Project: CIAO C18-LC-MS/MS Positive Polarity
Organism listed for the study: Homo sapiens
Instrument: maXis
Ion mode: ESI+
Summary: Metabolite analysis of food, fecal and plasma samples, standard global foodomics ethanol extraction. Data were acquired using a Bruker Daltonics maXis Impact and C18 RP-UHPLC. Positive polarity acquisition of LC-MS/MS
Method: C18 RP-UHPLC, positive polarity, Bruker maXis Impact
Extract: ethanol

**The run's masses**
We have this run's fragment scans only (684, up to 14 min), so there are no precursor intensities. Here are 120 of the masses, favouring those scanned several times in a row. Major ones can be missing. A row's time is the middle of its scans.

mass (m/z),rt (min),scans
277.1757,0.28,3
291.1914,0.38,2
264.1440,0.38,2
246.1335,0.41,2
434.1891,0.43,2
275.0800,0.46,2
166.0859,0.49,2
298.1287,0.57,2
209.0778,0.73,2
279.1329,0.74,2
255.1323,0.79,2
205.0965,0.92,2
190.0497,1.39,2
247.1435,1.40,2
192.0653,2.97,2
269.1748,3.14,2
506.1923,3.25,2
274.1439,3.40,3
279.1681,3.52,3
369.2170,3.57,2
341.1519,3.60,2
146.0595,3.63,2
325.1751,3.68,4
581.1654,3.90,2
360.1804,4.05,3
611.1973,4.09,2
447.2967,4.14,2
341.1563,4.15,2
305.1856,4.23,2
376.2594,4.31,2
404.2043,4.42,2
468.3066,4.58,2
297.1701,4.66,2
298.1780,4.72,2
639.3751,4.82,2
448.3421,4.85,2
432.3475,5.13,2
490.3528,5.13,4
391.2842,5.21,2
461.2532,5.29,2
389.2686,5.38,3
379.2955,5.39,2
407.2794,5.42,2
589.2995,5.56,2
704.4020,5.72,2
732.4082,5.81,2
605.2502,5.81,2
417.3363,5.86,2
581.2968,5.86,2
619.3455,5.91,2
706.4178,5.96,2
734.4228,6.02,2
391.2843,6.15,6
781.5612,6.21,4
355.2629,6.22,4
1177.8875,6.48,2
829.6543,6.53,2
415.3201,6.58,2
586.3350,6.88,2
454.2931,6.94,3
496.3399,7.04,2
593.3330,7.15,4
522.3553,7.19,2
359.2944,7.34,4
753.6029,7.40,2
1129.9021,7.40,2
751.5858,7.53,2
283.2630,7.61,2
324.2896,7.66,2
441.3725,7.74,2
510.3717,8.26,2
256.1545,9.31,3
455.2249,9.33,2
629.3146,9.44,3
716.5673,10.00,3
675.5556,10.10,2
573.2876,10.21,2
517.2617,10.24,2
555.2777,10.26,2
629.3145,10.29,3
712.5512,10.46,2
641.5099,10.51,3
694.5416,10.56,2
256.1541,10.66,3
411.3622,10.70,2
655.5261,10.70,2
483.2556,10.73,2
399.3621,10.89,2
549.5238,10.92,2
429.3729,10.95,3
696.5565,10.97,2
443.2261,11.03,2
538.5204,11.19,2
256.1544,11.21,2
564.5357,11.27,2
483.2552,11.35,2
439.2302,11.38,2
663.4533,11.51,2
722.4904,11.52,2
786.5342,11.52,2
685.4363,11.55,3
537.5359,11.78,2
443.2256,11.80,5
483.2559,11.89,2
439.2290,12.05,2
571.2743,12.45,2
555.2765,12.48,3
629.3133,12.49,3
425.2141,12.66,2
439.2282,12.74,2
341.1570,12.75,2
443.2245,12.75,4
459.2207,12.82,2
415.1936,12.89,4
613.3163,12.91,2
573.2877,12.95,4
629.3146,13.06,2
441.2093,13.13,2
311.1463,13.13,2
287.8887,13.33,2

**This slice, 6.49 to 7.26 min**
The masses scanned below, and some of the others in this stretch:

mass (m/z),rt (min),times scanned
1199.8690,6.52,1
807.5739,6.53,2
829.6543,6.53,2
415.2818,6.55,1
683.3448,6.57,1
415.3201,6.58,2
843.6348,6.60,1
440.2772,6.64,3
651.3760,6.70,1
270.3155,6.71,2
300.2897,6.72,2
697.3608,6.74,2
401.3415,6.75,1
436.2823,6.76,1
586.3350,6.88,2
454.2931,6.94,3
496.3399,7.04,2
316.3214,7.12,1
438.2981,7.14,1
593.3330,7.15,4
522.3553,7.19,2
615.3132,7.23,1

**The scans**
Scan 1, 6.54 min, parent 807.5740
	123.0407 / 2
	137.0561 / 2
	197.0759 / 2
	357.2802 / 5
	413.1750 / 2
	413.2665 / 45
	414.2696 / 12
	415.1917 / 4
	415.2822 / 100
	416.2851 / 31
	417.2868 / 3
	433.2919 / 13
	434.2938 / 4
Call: Ion formula C48H80NaO8+; adduct and structure open. Confidence 1.00.
Assigned peaks: 415.2822 C26H39O4+; 413.2665 C26H37O4+

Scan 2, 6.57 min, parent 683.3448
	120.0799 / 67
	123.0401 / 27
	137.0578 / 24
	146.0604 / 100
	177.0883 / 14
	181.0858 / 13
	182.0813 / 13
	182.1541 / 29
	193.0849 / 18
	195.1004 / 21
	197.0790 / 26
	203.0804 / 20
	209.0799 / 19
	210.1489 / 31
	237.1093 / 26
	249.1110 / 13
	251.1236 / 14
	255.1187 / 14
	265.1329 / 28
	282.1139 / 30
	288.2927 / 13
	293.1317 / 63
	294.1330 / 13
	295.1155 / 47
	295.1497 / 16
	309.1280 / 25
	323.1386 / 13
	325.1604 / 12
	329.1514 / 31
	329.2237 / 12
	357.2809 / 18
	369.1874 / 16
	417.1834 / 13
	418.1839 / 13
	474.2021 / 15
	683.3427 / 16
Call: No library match. No confident formula. By mass alone: 120.0799 C8H10N+.

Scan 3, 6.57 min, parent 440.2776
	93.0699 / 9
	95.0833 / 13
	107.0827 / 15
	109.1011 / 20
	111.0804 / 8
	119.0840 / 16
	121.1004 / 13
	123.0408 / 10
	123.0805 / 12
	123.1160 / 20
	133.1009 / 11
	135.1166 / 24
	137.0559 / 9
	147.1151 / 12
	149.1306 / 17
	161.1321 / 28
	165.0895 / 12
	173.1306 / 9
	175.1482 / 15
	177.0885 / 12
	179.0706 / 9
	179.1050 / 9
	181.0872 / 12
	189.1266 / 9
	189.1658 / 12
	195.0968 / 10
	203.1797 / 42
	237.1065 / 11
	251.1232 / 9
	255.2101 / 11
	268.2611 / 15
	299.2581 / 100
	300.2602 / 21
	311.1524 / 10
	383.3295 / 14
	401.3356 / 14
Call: Fragments are those of a lysophosphatidylethanolamine. Mass fits LPE 15:0, C20H42NO7P, as [M+H]+. Branching and the place of the chain on the backbone are not determined.
Assigned peaks: 299.2581 C18H35O3+ (loss of C2H8NO4P); 255.2101 C19H27+; 203.1797 C15H23+; 189.1266 C13H17O+; 181.0872 C13H11N+•; 179.0706 C10H11O3+; 175.1482 C13H19+; 165.0895 C10H13O2+; 161.1321 C12H17+; 135.1166 C10H15+; 133.1009 C10H13+; 123.1160 C9H15+; 111.0804 C7H11O+; 109.1011 C8H13+; 93.0699 C7H9+

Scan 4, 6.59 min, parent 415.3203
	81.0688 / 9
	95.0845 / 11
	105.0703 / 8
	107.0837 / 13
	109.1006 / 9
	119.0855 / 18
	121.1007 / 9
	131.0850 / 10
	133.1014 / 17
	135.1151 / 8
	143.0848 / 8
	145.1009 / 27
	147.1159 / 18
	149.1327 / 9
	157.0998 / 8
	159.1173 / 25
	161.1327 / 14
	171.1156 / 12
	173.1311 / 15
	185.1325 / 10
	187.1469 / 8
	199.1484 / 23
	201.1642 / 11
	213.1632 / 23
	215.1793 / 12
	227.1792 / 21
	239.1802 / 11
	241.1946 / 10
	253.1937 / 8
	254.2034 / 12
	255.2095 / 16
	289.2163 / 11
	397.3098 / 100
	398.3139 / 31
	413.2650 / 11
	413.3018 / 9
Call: Ion formula C27H43O3+; adduct and structure open. Confidence 1.00. Class: Steroids and steroid derivatives.
Assigned peaks: 397.3098 C27H41O2+ (loss of H2O); 255.2095 C19H27+ (loss of C8H16O3); 253.1937 C19H25+ (loss of C8H18O3); 241.1946 C18H25+ (loss of C9H18O3); 227.1792 C17H23+ (loss of C10H20O3); 215.1793 C16H23+; 213.1632 C16H21+; 199.1484 C15H19+; 187.1469 C14H19+; 185.1325 C14H17+; 173.1311 C13H17+; 171.1156 C13H15+; 161.1327 C12H17+; 159.1173 C12H15+; 157.0998 C12H13+; 149.1327 C11H17+; 147.1159 C11H15+; 145.1009 C11H13+; 143.0848 C11H11+; 133.1014 C10H13+; 131.0850 C10H11+; 119.0855 C9H11+; 109.1006 C8H13+; 105.0703 C8H9+; 95.0845 C7H11+; 81.0688 C6H9+

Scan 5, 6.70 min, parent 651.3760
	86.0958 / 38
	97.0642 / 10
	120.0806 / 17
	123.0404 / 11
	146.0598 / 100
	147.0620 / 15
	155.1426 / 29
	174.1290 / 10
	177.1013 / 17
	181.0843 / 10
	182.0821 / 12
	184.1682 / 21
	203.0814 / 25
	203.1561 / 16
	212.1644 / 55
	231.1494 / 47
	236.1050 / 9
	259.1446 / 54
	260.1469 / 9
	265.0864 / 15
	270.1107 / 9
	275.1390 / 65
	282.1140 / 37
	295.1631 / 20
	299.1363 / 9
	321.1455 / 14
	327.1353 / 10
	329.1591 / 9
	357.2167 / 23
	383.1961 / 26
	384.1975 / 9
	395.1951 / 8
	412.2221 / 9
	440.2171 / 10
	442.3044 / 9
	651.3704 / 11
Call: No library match. No confident formula. By mass alone: 155.1426 C10H19O+, 120.0806 C8H10N+, 97.0642 C6H9O+, 86.0958 C5H12N+.

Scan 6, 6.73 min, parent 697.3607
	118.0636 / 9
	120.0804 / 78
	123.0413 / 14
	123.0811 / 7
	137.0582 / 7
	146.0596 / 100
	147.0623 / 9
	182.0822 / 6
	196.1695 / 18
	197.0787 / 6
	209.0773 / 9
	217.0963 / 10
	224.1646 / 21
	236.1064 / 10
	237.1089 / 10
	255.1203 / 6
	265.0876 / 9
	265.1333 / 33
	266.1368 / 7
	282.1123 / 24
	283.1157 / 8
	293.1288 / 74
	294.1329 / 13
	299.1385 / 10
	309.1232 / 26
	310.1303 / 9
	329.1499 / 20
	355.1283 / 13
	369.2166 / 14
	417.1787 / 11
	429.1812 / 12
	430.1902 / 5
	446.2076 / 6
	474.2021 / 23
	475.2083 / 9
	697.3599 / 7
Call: Tentative composition C40H49N4O7+. Confidence 0.65.
Assigned peaks: 697.3599 C40H49N4O7+ precursor; 430.1902 C29H24N3O+; 429.1812 C29H23N3O+•; 417.1787 C25H25N2O4+; 369.2166 C22H29N2O3+; 355.1283 C19H19N2O5+; 329.1499 C21H19N3O+•; 309.1232 C18H17N2O3+; 299.1385 C17H19N2O3+; 282.1123 C17H16NO3+; 265.1333 C17H17N2O+; 236.1064 C16H14NO+; 224.1646 C13H22NO2+; 217.0963 C12H13N2O2+; 196.1695 C12H22NO+; 146.0596 C9H8NO+; 120.0804 C8H10N+

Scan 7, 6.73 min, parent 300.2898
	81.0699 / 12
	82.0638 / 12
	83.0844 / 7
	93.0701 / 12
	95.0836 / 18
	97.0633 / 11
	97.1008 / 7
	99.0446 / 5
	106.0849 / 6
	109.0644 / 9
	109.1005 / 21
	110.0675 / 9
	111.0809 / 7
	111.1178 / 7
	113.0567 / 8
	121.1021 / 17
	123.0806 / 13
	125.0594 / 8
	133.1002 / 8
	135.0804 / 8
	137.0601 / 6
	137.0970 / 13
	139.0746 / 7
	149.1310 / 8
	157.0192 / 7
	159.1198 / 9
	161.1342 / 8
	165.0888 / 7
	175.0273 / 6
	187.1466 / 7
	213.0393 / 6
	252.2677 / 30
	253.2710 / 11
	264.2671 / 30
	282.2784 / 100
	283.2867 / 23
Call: Ion formula C18H38NO2+; adduct and structure open. Confidence 1.00.
Assigned peaks: 282.2784 C18H36NO+ (loss of H2O); 264.2671 C18H34N+ (loss of 2 H2O); 252.2677 C17H34N+ (loss of CH4O2); 149.1310 C11H17+; 133.1002 C10H13+; 111.0809 C7H11O+; 109.1005 C8H13+; 109.0644 C7H9O+; 99.0446 C5H7O2+; 97.1008 C7H13+; 93.0701 C7H9+; 83.0844 C6H11+; 81.0699 C6H9+

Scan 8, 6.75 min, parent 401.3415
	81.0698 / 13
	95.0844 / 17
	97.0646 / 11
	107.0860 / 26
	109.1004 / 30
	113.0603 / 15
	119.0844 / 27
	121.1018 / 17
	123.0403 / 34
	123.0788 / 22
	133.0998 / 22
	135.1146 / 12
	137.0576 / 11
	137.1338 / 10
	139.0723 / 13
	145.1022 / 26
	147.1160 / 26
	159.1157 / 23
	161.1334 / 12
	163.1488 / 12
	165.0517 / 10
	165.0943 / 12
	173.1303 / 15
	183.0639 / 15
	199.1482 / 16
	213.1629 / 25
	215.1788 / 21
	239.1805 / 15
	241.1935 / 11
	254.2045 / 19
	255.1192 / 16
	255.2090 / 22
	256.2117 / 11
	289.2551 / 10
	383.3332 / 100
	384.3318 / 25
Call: Ion formula C27H45O2+; adduct and structure open.

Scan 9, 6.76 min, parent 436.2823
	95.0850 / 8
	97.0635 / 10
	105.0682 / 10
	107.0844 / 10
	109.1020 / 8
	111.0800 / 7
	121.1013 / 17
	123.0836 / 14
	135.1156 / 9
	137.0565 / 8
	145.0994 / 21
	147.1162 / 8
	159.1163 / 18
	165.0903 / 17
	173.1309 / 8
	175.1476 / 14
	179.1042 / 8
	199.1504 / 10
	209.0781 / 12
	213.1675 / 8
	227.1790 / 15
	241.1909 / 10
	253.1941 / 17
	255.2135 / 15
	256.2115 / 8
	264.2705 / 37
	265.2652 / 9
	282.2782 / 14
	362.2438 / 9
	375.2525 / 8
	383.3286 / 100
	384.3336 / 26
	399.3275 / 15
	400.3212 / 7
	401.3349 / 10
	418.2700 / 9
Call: Tentative composition C21H43NO6P+. Another ion of the same compound would help confirm this.

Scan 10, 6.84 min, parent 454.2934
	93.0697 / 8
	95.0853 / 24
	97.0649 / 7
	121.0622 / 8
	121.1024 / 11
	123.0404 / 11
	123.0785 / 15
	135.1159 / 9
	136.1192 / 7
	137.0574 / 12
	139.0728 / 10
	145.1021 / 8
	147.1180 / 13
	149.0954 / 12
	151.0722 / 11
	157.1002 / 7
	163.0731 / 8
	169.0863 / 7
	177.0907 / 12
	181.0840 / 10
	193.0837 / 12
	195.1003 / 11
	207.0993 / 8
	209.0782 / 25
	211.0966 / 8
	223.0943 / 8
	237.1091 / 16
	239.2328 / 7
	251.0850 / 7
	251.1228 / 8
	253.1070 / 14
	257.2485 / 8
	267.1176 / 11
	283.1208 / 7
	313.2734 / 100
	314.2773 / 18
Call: Level 3: LPE 16:0 | C21H44NO7P | [M+H]+.
Assigned peaks: 313.2734 C19H37O3+ (loss of C2H8NO4P); 211.0966 C11H15O4+; 195.1003 C11H15O3+; 177.0907 C11H13O2+; 169.0863 C9H13O3+; 157.1002 C12H13+; 149.0954 C10H13O+; 135.1159 C10H15+; 97.0649 C6H9O+; 95.0853 C7H11+; 93.0697 C7H9+

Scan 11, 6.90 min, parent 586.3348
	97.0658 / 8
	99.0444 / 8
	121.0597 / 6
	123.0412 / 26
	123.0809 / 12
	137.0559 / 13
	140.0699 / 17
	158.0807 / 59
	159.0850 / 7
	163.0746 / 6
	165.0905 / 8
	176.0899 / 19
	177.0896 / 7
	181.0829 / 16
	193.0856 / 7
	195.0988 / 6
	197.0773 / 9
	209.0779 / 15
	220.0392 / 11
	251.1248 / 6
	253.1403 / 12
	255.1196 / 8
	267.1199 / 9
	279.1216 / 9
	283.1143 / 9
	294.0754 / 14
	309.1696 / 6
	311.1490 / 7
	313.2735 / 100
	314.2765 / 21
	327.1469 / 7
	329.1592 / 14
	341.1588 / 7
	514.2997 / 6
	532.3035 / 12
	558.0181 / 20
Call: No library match. No confident formula. By mass alone: 158.0807 C7H12NO3+, 140.0699 C7H10NO2+.

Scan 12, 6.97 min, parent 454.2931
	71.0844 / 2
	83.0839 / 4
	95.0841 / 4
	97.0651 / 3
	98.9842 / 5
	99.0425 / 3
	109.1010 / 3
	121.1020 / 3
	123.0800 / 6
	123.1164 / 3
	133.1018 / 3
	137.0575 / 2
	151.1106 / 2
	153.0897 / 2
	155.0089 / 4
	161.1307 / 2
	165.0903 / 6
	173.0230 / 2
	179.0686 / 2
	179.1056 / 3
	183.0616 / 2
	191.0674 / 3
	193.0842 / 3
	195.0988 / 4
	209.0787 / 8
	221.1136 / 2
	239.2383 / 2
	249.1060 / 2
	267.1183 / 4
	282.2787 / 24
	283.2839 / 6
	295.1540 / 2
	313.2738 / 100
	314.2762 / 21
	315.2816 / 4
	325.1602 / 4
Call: Lipid: LPE 16:0 (C21H44NO7P, [M+H]+).
Assigned peaks: 313.2738 C19H37O3+ (loss of C2H8NO4P); 282.2787 C18H36NO+ (loss of C3H9O6P); 165.0903 C10H13O2+; 98.9842 H4O4P+

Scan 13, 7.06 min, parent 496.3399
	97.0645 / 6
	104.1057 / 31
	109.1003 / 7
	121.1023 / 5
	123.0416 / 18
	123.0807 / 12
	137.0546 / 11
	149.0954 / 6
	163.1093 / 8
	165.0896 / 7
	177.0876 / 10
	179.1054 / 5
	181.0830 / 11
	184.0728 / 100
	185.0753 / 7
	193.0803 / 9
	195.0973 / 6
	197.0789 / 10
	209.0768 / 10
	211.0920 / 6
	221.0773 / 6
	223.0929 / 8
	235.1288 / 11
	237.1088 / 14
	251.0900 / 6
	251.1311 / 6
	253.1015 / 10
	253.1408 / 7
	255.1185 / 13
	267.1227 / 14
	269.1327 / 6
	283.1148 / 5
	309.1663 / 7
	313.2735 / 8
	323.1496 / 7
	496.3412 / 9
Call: Level 3: LPC 16:0 | C24H50NO7P | [M+H]+.
Assigned peaks: 496.3412 C24H51NO7P+ precursor; 313.2735 C19H37O3+ (loss of C5H14NO4P); 184.0728 C5H15NO4P+; 179.1054 C11H15O2+; 165.0896 C10H13O2+; 149.0954 C10H13O+; 109.1003 C8H13+; 104.1057 C5H14NO+; 97.0645 C6H9O+

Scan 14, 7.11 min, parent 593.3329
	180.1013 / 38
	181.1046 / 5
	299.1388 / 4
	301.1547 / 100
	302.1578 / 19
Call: Ion formula C33H45N4O6+; adduct and structure open. Confidence 1.00. Class: Tetrapyrroles and derivatives.
Assigned peaks: 301.1547 C17H21N2O3+; 180.1013 C10H14NO2+

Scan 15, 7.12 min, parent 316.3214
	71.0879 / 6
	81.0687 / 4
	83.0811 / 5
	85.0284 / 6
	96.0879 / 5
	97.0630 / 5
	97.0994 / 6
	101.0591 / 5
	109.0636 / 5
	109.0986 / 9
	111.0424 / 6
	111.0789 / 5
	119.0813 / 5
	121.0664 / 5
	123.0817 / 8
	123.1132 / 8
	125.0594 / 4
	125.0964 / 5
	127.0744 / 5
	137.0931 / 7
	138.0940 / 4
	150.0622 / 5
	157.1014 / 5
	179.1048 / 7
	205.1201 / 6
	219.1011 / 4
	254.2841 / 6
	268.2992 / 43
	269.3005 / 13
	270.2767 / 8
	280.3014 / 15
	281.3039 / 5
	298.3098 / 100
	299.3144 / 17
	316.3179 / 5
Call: Tentative composition C19H42NO2+. Confidence 0.87.
Assigned peaks: 316.3179 C19H42NO2+ precursor; 298.3098 C19H40NO+ (loss of H2O); 268.2992 C18H38N+ (loss of CH4O2); 254.2841 C17H36N+ (loss of C2H6O2); 125.0964 C8H13O+; 101.0591 C5H9O2+; 81.0687 C6H9+

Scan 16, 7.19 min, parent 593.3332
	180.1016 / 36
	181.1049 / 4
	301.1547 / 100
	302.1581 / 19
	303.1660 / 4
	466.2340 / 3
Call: Ion formula C33H45N4O6+; adduct and structure open. Confidence 1.00. Class: Tetrapyrroles and derivatives.
Assigned peaks: 301.1547 C17H21N2O3+; 180.1016 C10H14NO2+

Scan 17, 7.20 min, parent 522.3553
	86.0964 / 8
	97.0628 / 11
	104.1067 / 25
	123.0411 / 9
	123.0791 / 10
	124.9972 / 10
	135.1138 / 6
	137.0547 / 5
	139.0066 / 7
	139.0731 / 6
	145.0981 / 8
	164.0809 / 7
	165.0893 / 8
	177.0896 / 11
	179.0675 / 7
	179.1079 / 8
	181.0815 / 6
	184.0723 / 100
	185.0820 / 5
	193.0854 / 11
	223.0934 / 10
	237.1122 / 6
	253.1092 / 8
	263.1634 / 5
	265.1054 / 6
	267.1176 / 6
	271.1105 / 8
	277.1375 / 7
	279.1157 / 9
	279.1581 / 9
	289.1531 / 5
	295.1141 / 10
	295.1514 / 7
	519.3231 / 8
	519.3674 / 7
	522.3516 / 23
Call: Lipid: LPC 18:1 (C26H52NO7P, [M+H]+). Double-bond position and branching are not determined.
Assigned peaks: 522.3516 C26H53NO7P+ precursor; 279.1581 C16H23O4+; 263.1634 C16H23O3+; 237.1122 C13H17O4+; 193.0854 C11H13O3+; 184.0723 C5H15NO4P+; 177.0896 C11H13O2+; 104.1067 C5H14NO+; 86.0964 C5H12N+

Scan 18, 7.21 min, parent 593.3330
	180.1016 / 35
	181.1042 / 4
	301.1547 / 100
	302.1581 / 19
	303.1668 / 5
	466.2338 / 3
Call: Ion formula C33H45N4O6+; adduct and structure open. Confidence 1.00. Class: Tetrapyrroles and derivatives.
Assigned peaks: 301.1547 C17H21N2O3+; 180.1016 C10H14NO2+

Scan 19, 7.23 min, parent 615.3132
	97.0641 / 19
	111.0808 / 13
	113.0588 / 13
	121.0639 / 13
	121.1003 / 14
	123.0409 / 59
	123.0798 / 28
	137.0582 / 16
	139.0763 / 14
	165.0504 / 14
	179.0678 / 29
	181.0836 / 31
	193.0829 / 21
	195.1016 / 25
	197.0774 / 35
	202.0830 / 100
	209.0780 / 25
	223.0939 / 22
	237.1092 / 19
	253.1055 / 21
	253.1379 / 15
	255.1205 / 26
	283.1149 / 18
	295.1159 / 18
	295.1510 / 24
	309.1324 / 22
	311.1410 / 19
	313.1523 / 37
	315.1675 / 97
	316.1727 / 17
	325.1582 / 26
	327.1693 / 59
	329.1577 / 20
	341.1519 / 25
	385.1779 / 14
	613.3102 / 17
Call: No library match. No confident formula. By mass alone: 97.0641 C6H9O+.

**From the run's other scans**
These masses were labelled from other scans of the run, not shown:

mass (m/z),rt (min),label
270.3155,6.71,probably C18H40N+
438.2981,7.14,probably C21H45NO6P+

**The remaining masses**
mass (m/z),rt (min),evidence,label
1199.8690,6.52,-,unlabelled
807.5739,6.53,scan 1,C48H80NaO8+
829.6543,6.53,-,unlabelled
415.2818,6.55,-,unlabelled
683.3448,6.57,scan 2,unlabelled
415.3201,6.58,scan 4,C27H43O3+
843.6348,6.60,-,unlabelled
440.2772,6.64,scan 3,"LPE 15:0, C20H42NO7P [M+H]+"
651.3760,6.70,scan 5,unlabelled
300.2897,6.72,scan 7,C18H38NO2+
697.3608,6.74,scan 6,tentatively C40H49N4O7+
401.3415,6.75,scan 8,probably C27H45O2+
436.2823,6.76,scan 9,tentatively C21H43NO6P+
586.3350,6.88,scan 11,unlabelled
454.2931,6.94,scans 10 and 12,"LPE 16:0, C21H44NO7P [M+H]+"
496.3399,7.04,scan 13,"LPC 16:0, C24H50NO7P [M+H]+"
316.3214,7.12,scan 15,tentatively C19H42NO2+
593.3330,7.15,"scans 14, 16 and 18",C33H45N4O6+
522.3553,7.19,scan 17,"LPC 18:1, C26H52NO7P [M+H]+"
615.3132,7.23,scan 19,unlabelled